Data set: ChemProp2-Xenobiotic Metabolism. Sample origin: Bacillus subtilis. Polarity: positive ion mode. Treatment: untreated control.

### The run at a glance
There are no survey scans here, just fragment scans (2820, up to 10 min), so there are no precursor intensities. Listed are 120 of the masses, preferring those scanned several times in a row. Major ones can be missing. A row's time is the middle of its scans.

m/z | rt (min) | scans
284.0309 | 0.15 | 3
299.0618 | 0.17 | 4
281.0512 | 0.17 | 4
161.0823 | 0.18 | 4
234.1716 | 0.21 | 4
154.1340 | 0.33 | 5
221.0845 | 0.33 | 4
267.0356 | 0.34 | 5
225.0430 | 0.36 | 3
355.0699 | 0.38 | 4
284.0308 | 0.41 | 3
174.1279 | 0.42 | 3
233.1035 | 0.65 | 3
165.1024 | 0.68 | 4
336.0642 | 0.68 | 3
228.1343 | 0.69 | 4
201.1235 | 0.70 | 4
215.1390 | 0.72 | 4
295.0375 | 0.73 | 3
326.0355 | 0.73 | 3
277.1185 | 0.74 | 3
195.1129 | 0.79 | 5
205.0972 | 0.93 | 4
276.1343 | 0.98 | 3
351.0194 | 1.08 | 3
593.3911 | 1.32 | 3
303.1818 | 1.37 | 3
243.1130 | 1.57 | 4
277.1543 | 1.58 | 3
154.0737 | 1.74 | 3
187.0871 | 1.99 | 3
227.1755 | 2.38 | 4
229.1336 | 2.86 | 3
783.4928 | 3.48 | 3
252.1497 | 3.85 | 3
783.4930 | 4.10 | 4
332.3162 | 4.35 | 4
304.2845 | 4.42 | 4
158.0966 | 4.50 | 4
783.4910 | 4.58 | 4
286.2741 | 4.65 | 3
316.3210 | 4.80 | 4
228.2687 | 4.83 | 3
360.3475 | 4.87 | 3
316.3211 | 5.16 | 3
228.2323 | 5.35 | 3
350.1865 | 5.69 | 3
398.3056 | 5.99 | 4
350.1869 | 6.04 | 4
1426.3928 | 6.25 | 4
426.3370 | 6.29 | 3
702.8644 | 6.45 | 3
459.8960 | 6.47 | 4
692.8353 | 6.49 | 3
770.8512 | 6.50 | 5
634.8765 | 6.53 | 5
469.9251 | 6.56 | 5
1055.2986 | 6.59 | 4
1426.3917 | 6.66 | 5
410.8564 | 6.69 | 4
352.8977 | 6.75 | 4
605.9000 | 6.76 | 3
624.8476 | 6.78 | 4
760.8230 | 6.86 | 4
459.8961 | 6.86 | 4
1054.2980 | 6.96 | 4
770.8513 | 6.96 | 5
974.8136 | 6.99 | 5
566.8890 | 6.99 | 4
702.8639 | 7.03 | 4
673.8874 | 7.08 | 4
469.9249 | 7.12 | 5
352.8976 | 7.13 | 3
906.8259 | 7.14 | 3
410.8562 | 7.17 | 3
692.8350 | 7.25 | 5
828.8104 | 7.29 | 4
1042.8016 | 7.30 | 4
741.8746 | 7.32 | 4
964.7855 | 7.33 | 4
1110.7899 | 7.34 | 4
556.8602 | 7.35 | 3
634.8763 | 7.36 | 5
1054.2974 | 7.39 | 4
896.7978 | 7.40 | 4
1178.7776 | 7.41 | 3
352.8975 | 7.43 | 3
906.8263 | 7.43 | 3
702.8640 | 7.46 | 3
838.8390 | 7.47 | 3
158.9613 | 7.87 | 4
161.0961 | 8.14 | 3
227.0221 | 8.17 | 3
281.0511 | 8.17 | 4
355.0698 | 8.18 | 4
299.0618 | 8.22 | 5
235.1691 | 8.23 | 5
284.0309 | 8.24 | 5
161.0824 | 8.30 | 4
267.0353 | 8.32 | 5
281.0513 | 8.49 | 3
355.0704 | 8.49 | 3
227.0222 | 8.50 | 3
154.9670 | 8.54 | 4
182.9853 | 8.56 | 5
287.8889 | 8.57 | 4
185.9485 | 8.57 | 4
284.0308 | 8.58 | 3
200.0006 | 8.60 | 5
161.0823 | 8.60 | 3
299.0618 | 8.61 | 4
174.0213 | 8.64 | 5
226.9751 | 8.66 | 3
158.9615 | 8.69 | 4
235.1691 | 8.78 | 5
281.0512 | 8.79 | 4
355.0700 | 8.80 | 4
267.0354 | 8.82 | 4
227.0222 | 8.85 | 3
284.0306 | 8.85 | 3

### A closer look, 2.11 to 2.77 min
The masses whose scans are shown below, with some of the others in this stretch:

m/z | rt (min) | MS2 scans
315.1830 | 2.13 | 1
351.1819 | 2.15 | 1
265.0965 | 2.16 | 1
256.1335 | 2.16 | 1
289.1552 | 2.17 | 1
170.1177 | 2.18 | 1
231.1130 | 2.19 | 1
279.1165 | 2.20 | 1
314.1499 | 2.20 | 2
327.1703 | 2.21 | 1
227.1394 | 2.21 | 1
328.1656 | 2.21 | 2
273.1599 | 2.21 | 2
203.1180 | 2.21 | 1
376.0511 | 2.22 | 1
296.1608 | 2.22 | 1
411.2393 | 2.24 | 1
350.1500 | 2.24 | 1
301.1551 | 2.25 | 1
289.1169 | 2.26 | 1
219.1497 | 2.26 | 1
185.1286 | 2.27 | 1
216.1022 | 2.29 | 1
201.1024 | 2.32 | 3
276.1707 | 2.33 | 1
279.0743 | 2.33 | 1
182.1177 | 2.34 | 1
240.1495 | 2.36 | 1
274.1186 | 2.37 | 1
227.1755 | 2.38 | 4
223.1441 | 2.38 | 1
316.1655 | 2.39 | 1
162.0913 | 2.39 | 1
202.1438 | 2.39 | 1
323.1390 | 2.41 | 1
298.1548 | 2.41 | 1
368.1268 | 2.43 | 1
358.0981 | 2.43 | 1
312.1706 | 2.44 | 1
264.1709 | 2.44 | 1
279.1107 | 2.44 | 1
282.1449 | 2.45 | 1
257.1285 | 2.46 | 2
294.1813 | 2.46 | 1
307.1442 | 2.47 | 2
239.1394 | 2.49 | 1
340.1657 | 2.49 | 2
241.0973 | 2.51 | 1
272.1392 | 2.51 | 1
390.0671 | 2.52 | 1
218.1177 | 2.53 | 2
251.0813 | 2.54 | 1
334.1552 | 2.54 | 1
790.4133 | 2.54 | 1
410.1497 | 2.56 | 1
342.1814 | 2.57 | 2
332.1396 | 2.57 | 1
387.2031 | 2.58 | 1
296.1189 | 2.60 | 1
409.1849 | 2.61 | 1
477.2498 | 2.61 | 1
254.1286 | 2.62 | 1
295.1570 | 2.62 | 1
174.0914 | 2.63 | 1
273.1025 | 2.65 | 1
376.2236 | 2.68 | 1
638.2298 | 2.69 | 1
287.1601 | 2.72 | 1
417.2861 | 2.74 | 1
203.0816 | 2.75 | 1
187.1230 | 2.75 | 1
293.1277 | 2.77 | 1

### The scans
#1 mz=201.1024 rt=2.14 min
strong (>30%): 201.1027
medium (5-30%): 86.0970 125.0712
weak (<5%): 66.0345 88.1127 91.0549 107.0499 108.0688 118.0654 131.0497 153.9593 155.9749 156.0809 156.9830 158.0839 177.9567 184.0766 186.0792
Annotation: Ion C12H13N2O+, likely [M+H]+ of C12H12N2O; structure open. Estimated probability 0.74.
Peak formulas, by exact mass:
66.0345 C4H4N+
91.0549 C7H7+
107.0499 C7H7O+ (loss of C5H6N2)
118.0654 C8H8N+ (loss of C4H5NO)
125.0712 C6H9N2O+ (loss of C6H4)
131.0497 C9H7O+ (loss of C3H6N2)
156.0809 C11H10N+ (loss of CH3NO)
158.0839 C10H10N2+•
184.0766 C12H10NO+ (loss of NH3)
201.1027 C12H13N2O+ precursor

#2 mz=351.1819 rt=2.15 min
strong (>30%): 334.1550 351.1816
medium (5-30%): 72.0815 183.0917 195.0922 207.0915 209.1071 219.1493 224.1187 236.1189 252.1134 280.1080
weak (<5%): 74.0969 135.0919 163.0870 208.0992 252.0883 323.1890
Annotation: Best ion formula, uncertain: C20H23N4O2+. Estimated probability 0.51.
Peak formulas, by exact mass:
72.0815 C4H10N+
74.0969 C4H12N+
135.0919 C8H11N2+
163.0870 C9H11N2O+
183.0917 C12H11N2+
195.0922 C13H11N2+
207.0915 C14H11N2+
208.0992 C14H12N2+•
209.1071 C14H13N2+
219.1493 C13H19N2O+
224.1187 C14H14N3+
236.1189 C15H14N3+
252.1134 C15H14N3O+ (loss of C5H9NO)
280.1080 C16H14N3O2+ (loss of C4H9N)
334.1550 C20H20N3O2+ (loss of NH3)
351.1816 C20H23N4O2+ precursor

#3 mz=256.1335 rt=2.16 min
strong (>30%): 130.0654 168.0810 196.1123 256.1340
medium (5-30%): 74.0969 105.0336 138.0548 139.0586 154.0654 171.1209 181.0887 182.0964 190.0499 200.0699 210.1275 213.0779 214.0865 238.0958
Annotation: The ion is C16H18NO2+. Estimated probability 0.99.
Peak formulas, by exact mass:
74.0969 C4H12N+
105.0336 C7H5O+
130.0654 C9H8N+
138.0548 C7H8NO2+
154.0654 C11H8N+
168.0810 C12H10N+ (loss of C4H8O2)
181.0887 C13H11N+•
182.0964 C13H12N+ (loss of C3H6O2)
196.1123 C14H14N+ (loss of C2H4O2)
210.1275 C15H16N+ (loss of CH2O2)
213.0779 C13H11NO2+•
214.0865 C13H12NO2+ (loss of C3H6)
256.1340 C16H18NO2+ precursor

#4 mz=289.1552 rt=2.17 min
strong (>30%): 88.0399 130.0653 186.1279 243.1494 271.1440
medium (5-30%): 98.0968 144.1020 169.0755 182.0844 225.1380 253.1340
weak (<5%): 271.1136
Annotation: Ion C16H21N2O3+, likely [M+H]+ of C16H20N2O3; structure open. Estimated probability 0.99.
Peak formulas, by exact mass:
88.0399 C3H6NO2+
98.0968 C6H12N+
130.0653 C9H8N+
144.1020 C7H14NO2+
169.0755 C11H9N2+
182.0844 C12H10N2+•
186.1279 C13H16N+
225.1380 C15H17N2+ (loss of CH2O2 + H2O)
243.1494 C15H19N2O+ (loss of CH2O2)
253.1340 C16H17N2O+ (loss of 2 H2O)
271.1440 C16H19N2O2+ (loss of H2O)
Chance of each structure for C16H20N2O3 [M+H]+:
CC(C)CC(NCC(=O)c1c[nH]c2ccccc12)C(=O)O (in silico) (17%)
not listed (83%)

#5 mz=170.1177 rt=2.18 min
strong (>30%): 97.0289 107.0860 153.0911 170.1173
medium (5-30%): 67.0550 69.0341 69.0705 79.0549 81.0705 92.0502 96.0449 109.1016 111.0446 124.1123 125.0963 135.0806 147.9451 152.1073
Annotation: The ion is C9H16NO2+. Estimated probability 0.98.
Peak formulas, by exact mass:
67.0550 C5H7+
69.0341 C4H5O+
69.0705 C5H9+
79.0549 C6H7+ (loss of C3H9NO2)
81.0705 C6H9+ (loss of C3H7NO2)
92.0502 C6H6N+
96.0449 C5H6NO+ (loss of C4H10O)
97.0289 C5H5O2+ (loss of C4H11N)
107.0860 C8H11+ (loss of CH5NO2)
109.1016 C8H13+ (loss of CH3NO2)
111.0446 C6H7O2+ (loss of C3H9N)
124.1123 C8H14N+ (loss of CH2O2)
125.0963 C8H13O+ (loss of CH3NO)
135.0806 C9H11O+ (loss of H2O + NH3)
152.1073 C9H14NO+ (loss of H2O)
153.0911 C9H13O2+ (loss of NH3)
170.1173 C9H16NO2+ precursor

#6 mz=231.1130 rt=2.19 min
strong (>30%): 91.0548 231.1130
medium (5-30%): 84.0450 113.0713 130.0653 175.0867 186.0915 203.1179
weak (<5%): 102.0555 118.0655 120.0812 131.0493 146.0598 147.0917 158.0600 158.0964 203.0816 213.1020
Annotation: The ion is C13H15N2O2+. Estimated probability 0.99.
Peak formulas, by exact mass:
84.0450 C4H6NO+
91.0548 C7H7+
102.0555 C4H8NO2+
113.0713 C5H9N2O+
118.0655 C8H8N+
120.0812 C8H10N+
130.0653 C9H8N+
131.0493 C9H7O+
146.0598 C9H8NO+ (loss of C4H7NO)
147.0917 C9H11N2+ (loss of C4H4O2)
158.0600 C10H8NO+ (loss of C3H7NO)
158.0964 C11H12N+ (loss of C2H3NO2)
175.0867 C10H11N2O+ (loss of C3H4O)
186.0915 C12H12NO+ (loss of CH3NO)
203.0816 C11H11N2O2+ (loss of C2H4)
203.1179 C12H15N2O+ (loss of CO)
213.1020 C13H13N2O+ (loss of H2O)
231.1130 C13H15N2O2+ precursor

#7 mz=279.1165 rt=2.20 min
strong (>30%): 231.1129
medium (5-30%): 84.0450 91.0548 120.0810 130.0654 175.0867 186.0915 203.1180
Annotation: Ion C14H19N2O2S+, likely [M+H]+ of C14H18N2O2S; structure open. Estimated probability 1.00. Likely class: Carboxylic acids and derivatives.
Peak formulas, by exact mass:
84.0450 C4H6NO+
91.0548 C7H7+
120.0810 C8H10N+
130.0654 C9H8N+
175.0867 C10H11N2O+
186.0915 C12H12NO+ (loss of C2H7NOS)
203.1180 C12H15N2O+ (loss of C2H4OS)
231.1129 C13H15N2O2+ (loss of CH4S)
Chance of each structure for C14H18N2O2S [M+H]+:
3-benzyl-6-(2-methylsulfanylethyl)piperazine-2,5-dione, CSCCC1NC(=O)C(Cc2ccccc2)NC1=O (in silico) (21%)
not listed (79%)

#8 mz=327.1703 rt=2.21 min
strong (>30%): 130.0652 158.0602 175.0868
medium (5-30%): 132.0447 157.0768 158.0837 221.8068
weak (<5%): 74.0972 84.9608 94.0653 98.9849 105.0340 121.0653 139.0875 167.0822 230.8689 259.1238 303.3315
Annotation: The ion is C19H23N2O3+. Estimated probability 0.99.
Peak formulas, by exact mass:
130.0652 C9H8N+
132.0447 C8H6NO+
139.0875 C7H11N2O+
157.0768 C10H9N2+
158.0602 C10H8NO+
175.0868 C10H11N2O+
259.1238 C18H15N2+

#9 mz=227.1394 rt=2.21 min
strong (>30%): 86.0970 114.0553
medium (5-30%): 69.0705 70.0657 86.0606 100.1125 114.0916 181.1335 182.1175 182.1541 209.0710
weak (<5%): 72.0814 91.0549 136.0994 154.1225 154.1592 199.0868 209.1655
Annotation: Ion C11H19N2O3+, likely [M+H]+ of C11H18N2O3; structure open. Estimated probability 0.82.
Peak formulas, by exact mass:
69.0705 C5H9+
70.0657 C4H8N+
72.0814 C4H10N+
86.0606 C4H8NO+
86.0970 C5H12N+
100.1125 C6H14N+
114.0553 C5H8NO2+
114.0916 C6H12NO+
181.1335 C10H17N2O+ (loss of CH2O2)
182.1175 C10H16NO2+ (loss of CH3NO)
Chance of each structure for C11H18N2O3 [M+H]+:
cyclo(L-Leu-L-4-Hyp), CC(C)CC1NC(=O)C2CC(O)CN2C1=O (15%)
CC(C)CC1NC(=O)C2C(O)CCN2C1=O (11%)
CCC(C)C1NC(=O)C2CC(O)CN2C1=O (6%)
CCC(C)C1NC(=O)C2C(O)CCN2C1=O (4%)
CC(C)CC1N=C(O)C2CCC(O)N2C1=O (3%)
not listed (61%)

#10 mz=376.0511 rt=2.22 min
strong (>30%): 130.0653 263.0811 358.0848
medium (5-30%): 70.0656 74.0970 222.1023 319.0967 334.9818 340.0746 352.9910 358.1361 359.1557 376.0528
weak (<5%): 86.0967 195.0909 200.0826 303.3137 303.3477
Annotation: Low-mass fragments fit 130.0653 C9H8N+, 74.0970 C4H12N+, 70.0656 C4H8N+. Commonly read as 130.0653 (indole methylene), though other structures fit.

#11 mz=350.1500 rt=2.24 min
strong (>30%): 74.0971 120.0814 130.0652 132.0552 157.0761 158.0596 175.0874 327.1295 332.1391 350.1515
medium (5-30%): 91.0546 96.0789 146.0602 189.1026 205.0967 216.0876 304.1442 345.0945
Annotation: [M+H]+ of C20H19N3O3; a weak lead is O=C1NC(Cc2ccccc2)C(=O)N2C1CC1(O)c3ccccc3NC21 or something close to it. Estimated probability 0.64.
Peak formulas, by exact mass:
74.0971 C4H12N+
91.0546 C7H7+
120.0814 C8H10N+
130.0652 C9H8N+
132.0552 C7H6N3+
146.0602 C9H8NO+
157.0761 C10H9N2+
158.0596 C10H8NO+
175.0874 C10H11N2O+
189.1026 C11H13N2O+
205.0967 C11H13N2O2+
304.1442 C19H18N3O+ (loss of CH2O2)
332.1391 C20H18N3O2+ (loss of H2O)
350.1515 C20H20N3O3+ precursor

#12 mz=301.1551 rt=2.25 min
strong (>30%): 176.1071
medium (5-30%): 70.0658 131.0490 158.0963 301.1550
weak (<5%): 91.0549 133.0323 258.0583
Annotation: Ion C17H21N2O3+, likely [M+H]+ of C17H20N2O3; structure open. Estimated probability 0.73.
Peak formulas, by exact mass:
70.0658 C4H8N+
131.0490 C9H7O+
158.0963 C11H12N+
176.1071 C11H14NO+
301.1550 C17H21N2O3+ precursor

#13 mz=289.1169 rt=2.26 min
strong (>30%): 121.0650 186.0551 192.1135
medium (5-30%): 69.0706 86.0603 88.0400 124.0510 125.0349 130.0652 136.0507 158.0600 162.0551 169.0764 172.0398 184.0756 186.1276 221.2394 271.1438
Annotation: Low-mass fragments fit 158.0600 C10H8NO+, 130.0652 C9H8N+, 125.0349 C5H5N2O2+, 124.0510 C5H6N3O+, 121.0650 C8H9O+, 86.0603 C4H8NO+. Commonly read as 130.0652 (indole methylene), though other structures fit.

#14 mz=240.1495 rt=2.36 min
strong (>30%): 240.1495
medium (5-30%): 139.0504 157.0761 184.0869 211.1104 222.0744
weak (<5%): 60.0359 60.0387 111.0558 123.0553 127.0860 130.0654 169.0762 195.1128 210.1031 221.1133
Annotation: Best ion formula, uncertain: C15H18N3+. Estimated probability 0.83.
Peak formulas, by exact mass:
130.0654 C9H8N+
157.0761 C10H9N2+ (loss of C5H9N)
169.0762 C11H9N2+ (loss of C4H9N)
184.0869 C11H10N3+ (loss of C4H8)
210.1031 C13H12N3+ (loss of C2H6)
211.1104 C13H13N3+•
240.1495 C15H18N3+ precursor
Chance of each structure for C15H17N3 [M+H]+:
CCC(C)c1ncc(-c2c[nH]c3ccccc23)[nH]1 (in silico) (13%)
not listed (87%)

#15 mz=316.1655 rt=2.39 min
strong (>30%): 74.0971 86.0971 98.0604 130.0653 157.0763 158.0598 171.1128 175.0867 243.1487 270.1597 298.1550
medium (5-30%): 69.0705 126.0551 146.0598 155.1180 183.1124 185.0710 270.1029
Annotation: [M+H]+ of C17H21N3O3; a weak lead is CC(C)CC1NC(=O)C2CC3(O)c4ccccc4NC3N2C1=O or something close to it. Estimated probability 0.57. Likely class: Indoles and derivatives.
Peak formulas, by exact mass:
69.0705 C5H9+
74.0971 C4H12N+
86.0971 C5H12N+
98.0604 C5H8NO+
126.0551 C6H8NO2+
130.0653 C9H8N+
146.0598 C9H8NO+
155.1180 C8H15N2O+
157.0763 C10H9N2+
158.0598 C10H8NO+
171.1128 C8H15N2O2+
175.0867 C10H11N2O+
183.1124 C9H15N2O2+
185.0710 C11H9N2O+
243.1487 C15H19N2O+ (loss of C2H3NO2)
270.1597 C16H20N3O+ (loss of CH2O2)
298.1550 C17H20N3O2+ (loss of H2O)

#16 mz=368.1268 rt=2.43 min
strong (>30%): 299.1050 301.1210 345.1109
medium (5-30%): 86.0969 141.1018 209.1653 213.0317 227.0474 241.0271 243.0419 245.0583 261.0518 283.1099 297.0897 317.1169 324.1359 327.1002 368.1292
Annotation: Probably not a sample metabolite as such: iron adduct ion, FeC15H26N3O4+. Estimated probability 0.84.

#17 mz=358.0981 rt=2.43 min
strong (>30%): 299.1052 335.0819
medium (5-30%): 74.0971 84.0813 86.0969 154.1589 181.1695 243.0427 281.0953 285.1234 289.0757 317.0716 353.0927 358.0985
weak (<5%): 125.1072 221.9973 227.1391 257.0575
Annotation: Low-mass fragments fit 154.1589 C10H20N+, 86.0969 C5H12N+, 84.0813 C5H10N+.

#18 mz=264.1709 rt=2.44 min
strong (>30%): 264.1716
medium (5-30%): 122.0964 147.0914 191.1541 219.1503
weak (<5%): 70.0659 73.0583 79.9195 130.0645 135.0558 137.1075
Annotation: Best ion formula, uncertain: C14H22N3O2+. Estimated probability 0.81.
Peak formulas, by exact mass:
70.0659 C4H8N+
122.0964 C8H12N+
130.0645 C9H8N+
135.0558 C7H7N2O+
137.1075 C8H13N2+
147.0914 C9H11N2+
191.1541 C12H19N2+ (loss of C2H3NO2)
219.1503 C13H19N2O+ (loss of CH3NO)
264.1716 C14H22N3O2+ precursor

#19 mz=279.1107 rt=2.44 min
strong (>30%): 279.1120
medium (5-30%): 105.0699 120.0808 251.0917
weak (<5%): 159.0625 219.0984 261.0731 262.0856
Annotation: Ion C15H16N2NaO2+, likely [M+Na]+ of C15H16N2O2; structure open. Another ion of the same compound would help confirm this. Estimated probability 0.79.
Peak formulas, by exact mass:
105.0699 C8H9+
120.0808 C8H10N+
251.0917 C14H14NNaO2+•
279.1120 C15H16N2NaO2+ precursor

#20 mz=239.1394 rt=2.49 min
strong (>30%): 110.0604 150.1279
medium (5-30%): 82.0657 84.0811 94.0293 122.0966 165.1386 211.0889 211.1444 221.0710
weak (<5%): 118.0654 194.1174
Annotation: Best ion formula, uncertain: C12H19N2O3+. Estimated probability 0.59.
Peak formulas, by exact mass:
82.0657 C5H8N+
84.0811 C5H10N+
94.0293 C5H4NO+
110.0604 C6H8NO+
118.0654 C8H8N+
122.0966 C8H12N+
150.1279 C10H16N+ (loss of C2H3NO3)
165.1386 C10H17N2+ (loss of C2H2O3)
194.1174 C11H16NO2+ (loss of CH3NO)
211.1444 C11H19N2O2+ (loss of CO)

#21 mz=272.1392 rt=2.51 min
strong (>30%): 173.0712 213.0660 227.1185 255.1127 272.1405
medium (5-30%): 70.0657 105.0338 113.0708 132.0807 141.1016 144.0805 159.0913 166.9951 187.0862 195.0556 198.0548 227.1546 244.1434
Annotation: Best ion formula, uncertain: C15H18N3O2+. Estimated probability 0.59.
Peak formulas, by exact mass:
70.0657 C4H8N+
105.0338 C7H5O+
113.0708 C5H9N2O+
132.0807 C9H10N+
141.1016 C7H13N2O+
144.0805 C10H10N+
159.0913 C10H11N2+
173.0712 C10H9N2O+ (loss of C5H9NO)
187.0862 C11H11N2O+ (loss of C4H7NO)
195.0556 C12H7N2O+
198.0548 C12H8NO2+ (loss of C3H10N2)
213.0660 C12H9N2O2+ (loss of C3H9N)
227.1185 C14H15N2O+ (loss of CH3NO)
255.1127 C15H15N2O2+ (loss of NH3)
272.1405 C15H18N3O2+ precursor

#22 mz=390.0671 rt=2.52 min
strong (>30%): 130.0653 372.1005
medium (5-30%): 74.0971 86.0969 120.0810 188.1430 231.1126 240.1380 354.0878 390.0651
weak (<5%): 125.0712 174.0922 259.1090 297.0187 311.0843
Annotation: Low-mass fragments fit 130.0653 C9H8N+, 120.0810 C8H10N+, 86.0969 C5H12N+. Commonly read as 130.0653 (indole methylene), though other structures fit.

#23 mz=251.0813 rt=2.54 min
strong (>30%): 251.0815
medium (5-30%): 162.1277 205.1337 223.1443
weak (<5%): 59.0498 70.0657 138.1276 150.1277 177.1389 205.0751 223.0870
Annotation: Low-mass fragments fit 70.0657 C4H8N+.

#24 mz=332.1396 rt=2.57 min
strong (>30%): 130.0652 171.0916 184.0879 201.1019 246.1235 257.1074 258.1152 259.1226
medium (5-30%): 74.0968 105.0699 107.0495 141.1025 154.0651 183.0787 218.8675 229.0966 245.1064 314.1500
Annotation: Best ion formula, uncertain: C20H18N3O2+. Another ion of the same compound would help confirm this. Estimated probability 0.85.
Peak formulas, by exact mass:
105.0699 C8H9+
107.0495 C7H7O+
130.0652 C9H8N+
154.0651 C11H8N+
171.0916 C11H11N2+
183.0787 C11H9N3+•
184.0879 C11H10N3+
201.1019 C12H13N2O+
229.0966 C13H13N2O2+
257.1074 C18H13N2+ (loss of C2H5NO2)
258.1152 C18H14N2+•
259.1226 C18H15N2+ (loss of C2H3NO2)

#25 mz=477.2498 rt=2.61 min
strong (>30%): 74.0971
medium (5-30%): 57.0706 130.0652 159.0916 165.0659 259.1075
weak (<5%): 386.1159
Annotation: Low-mass fragments fit 159.0916 C10H11N2+, 130.0652 C9H8N+.

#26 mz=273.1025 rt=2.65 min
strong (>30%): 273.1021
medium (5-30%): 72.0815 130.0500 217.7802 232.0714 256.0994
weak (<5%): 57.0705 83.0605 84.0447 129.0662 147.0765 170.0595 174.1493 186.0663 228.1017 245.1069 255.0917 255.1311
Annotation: Precursor loses CO to 245.1069. Low-mass fragments fit 147.0765 C5H11N2O3+, 130.0500 C5H8NO3+, 129.0662 C5H9N2O2+, 84.0447 C4H6NO+, 83.0605 C4H7N2+. Commonly read as 84.0447 (glutamate or glutamine fragment), though other structures fit.

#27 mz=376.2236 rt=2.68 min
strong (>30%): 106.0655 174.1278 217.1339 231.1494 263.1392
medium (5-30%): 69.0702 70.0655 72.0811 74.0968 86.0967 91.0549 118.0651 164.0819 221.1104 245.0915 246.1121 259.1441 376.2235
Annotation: Best ion formula, uncertain: C20H30N3O4+. Estimated probability 0.88. Likely class: Carboxylic acids and derivatives.
Peak formulas, by exact mass:
69.0702 C5H9+
70.0655 C4H8N+
72.0811 C4H10N+
74.0968 C4H12N+
86.0967 C5H12N+
91.0549 C7H7+
106.0655 C7H8N+
118.0651 C8H8N+
164.0819 C8H10N3O+
174.1278 C12H16N+
217.1339 C13H17N2O+
231.1494 C14H19N2O+
245.0915 C13H13N2O3+
246.1121 C14H16NO3+
259.1441 C15H19N2O2+
263.1392 C14H19N2O3+
376.2235 C20H30N3O4+ precursor

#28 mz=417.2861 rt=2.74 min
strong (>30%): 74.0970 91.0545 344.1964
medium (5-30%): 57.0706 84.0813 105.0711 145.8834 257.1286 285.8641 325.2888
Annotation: Low-mass fragments fit 91.0545 C7H7+, 84.0813 C5H10N+. Commonly read as 91.0545 (benzyl or tropylium), though other structures fit.

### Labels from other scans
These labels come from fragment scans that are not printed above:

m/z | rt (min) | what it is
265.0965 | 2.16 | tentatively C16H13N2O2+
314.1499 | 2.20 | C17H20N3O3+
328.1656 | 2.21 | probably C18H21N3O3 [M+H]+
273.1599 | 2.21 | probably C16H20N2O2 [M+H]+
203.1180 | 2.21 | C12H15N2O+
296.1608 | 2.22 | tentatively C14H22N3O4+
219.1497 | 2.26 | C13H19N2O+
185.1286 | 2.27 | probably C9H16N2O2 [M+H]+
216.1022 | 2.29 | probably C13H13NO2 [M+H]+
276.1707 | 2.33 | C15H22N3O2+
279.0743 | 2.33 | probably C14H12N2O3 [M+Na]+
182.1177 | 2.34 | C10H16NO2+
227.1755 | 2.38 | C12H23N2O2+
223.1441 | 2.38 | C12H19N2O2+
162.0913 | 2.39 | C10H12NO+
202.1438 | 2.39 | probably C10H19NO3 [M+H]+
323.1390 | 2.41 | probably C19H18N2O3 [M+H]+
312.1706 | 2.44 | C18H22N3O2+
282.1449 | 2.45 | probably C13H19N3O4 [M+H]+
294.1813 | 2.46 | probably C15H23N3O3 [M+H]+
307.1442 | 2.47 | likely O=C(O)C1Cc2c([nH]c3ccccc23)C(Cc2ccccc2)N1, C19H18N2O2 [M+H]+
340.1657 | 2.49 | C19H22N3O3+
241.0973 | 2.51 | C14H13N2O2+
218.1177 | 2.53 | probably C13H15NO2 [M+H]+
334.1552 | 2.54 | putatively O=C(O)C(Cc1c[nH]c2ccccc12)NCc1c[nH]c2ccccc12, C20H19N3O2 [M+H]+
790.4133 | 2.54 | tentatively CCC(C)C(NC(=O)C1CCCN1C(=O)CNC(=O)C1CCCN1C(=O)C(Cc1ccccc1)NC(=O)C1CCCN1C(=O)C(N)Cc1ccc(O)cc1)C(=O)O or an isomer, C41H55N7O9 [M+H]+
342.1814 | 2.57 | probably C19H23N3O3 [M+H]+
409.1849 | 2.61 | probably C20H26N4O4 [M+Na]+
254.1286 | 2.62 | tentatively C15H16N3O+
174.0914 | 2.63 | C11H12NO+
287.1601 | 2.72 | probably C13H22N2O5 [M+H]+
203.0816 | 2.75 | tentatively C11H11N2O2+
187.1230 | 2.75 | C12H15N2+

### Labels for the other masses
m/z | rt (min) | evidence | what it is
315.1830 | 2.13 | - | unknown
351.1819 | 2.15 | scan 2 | tentatively C20H23N4O2+
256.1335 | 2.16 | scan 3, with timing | probably [M+H-NH3]+ of the molecule that gives 273.1599 (C16H20N2O2)
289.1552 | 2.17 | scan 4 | probably C16H20N2O3 [M+H]+
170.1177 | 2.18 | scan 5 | C9H16NO2+
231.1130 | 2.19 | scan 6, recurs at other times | C13H15N2O2+ (perhaps background, or a peak's tail)
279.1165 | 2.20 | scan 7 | probably C14H18N2O2S [M+H]+
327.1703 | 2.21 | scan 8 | C19H23N2O3+
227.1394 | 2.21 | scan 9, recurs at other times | probably C11H18N2O3 [M+H]+ (perhaps background, or a peak's tail)
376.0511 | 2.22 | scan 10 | unknown
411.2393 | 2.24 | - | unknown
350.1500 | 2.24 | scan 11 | tentatively O=C1NC(Cc2ccccc2)C(=O)N2C1CC1(O)c3ccccc3NC21 or an isomer, C20H19N3O3 [M+H]+
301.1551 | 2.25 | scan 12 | probably C17H20N2O3 [M+H]+
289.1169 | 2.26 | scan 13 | unknown
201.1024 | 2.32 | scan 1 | probably C12H12N2O [M+H]+
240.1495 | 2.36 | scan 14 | tentatively C15H18N3+
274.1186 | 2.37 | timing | probably [M+NH4]+ of the molecule that gives 279.0743 (C14H12N2O3)
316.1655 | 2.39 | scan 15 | tentatively CC(C)CC1NC(=O)C2CC3(O)c4ccccc4NC3N2C1=O or an isomer, C17H21N3O3 [M+H]+
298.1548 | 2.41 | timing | probably [M+H-H2O]+ of the molecule that gives 316.1655 (tentatively CC(C)CC1NC(=O)C2CC3(O)c4ccccc4NC3N2C1=O or an isomer)
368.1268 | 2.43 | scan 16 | probably an iron adduct ion
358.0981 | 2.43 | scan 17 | unknown
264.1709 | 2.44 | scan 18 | tentatively C14H22N3O2+
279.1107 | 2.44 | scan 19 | probably C15H16N2O2 [M+Na]+
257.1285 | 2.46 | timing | probably [M+H]+ of the molecule that gives 279.1107 (C15H16N2O2)
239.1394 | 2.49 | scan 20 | tentatively C12H19N2O3+
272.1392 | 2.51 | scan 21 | tentatively C15H18N3O2+
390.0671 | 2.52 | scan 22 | unknown
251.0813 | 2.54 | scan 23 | unknown
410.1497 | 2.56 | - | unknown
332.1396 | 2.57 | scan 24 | tentatively C20H18N3O2+
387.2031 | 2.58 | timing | probably [M+H]+ of the molecule that gives 409.1849 (C20H26N4O4)
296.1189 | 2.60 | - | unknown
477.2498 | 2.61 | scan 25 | unknown
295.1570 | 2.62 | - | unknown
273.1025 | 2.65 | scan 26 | unknown
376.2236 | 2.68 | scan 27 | tentatively C20H30N3O4+
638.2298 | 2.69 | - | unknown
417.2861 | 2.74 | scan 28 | unknown
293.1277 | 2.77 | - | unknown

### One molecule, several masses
- At 2.21 min, 2 masses probably come from one molecule, C16H20N2O2: 273.1599 [M+H]+ and 256.1335 [M+H-NH3]+.
- At 2.33 min, 2 masses probably come from one molecule, C14H12N2O3: 279.0743 [M+Na]+ and 274.1186 [M+NH4]+.
- At 2.39 min, 2 masses probably come from one molecule, tentatively CC(C)CC1NC(=O)C2CC3(O)c4ccccc4NC3N2C1=O or an isomer (C17H21N3O3): 316.1655 [M+H]+ and 298.1548 [M+H-H2O]+.
- At 2.44 min, 2 masses probably come from one molecule, C15H16N2O2: 279.1107 [M+Na]+ and 257.1285 [M+H]+.
- At 2.61 min, 2 masses probably come from one molecule, C20H26N4O4: 409.1849 [M+Na]+ and 387.2031 [M+H]+.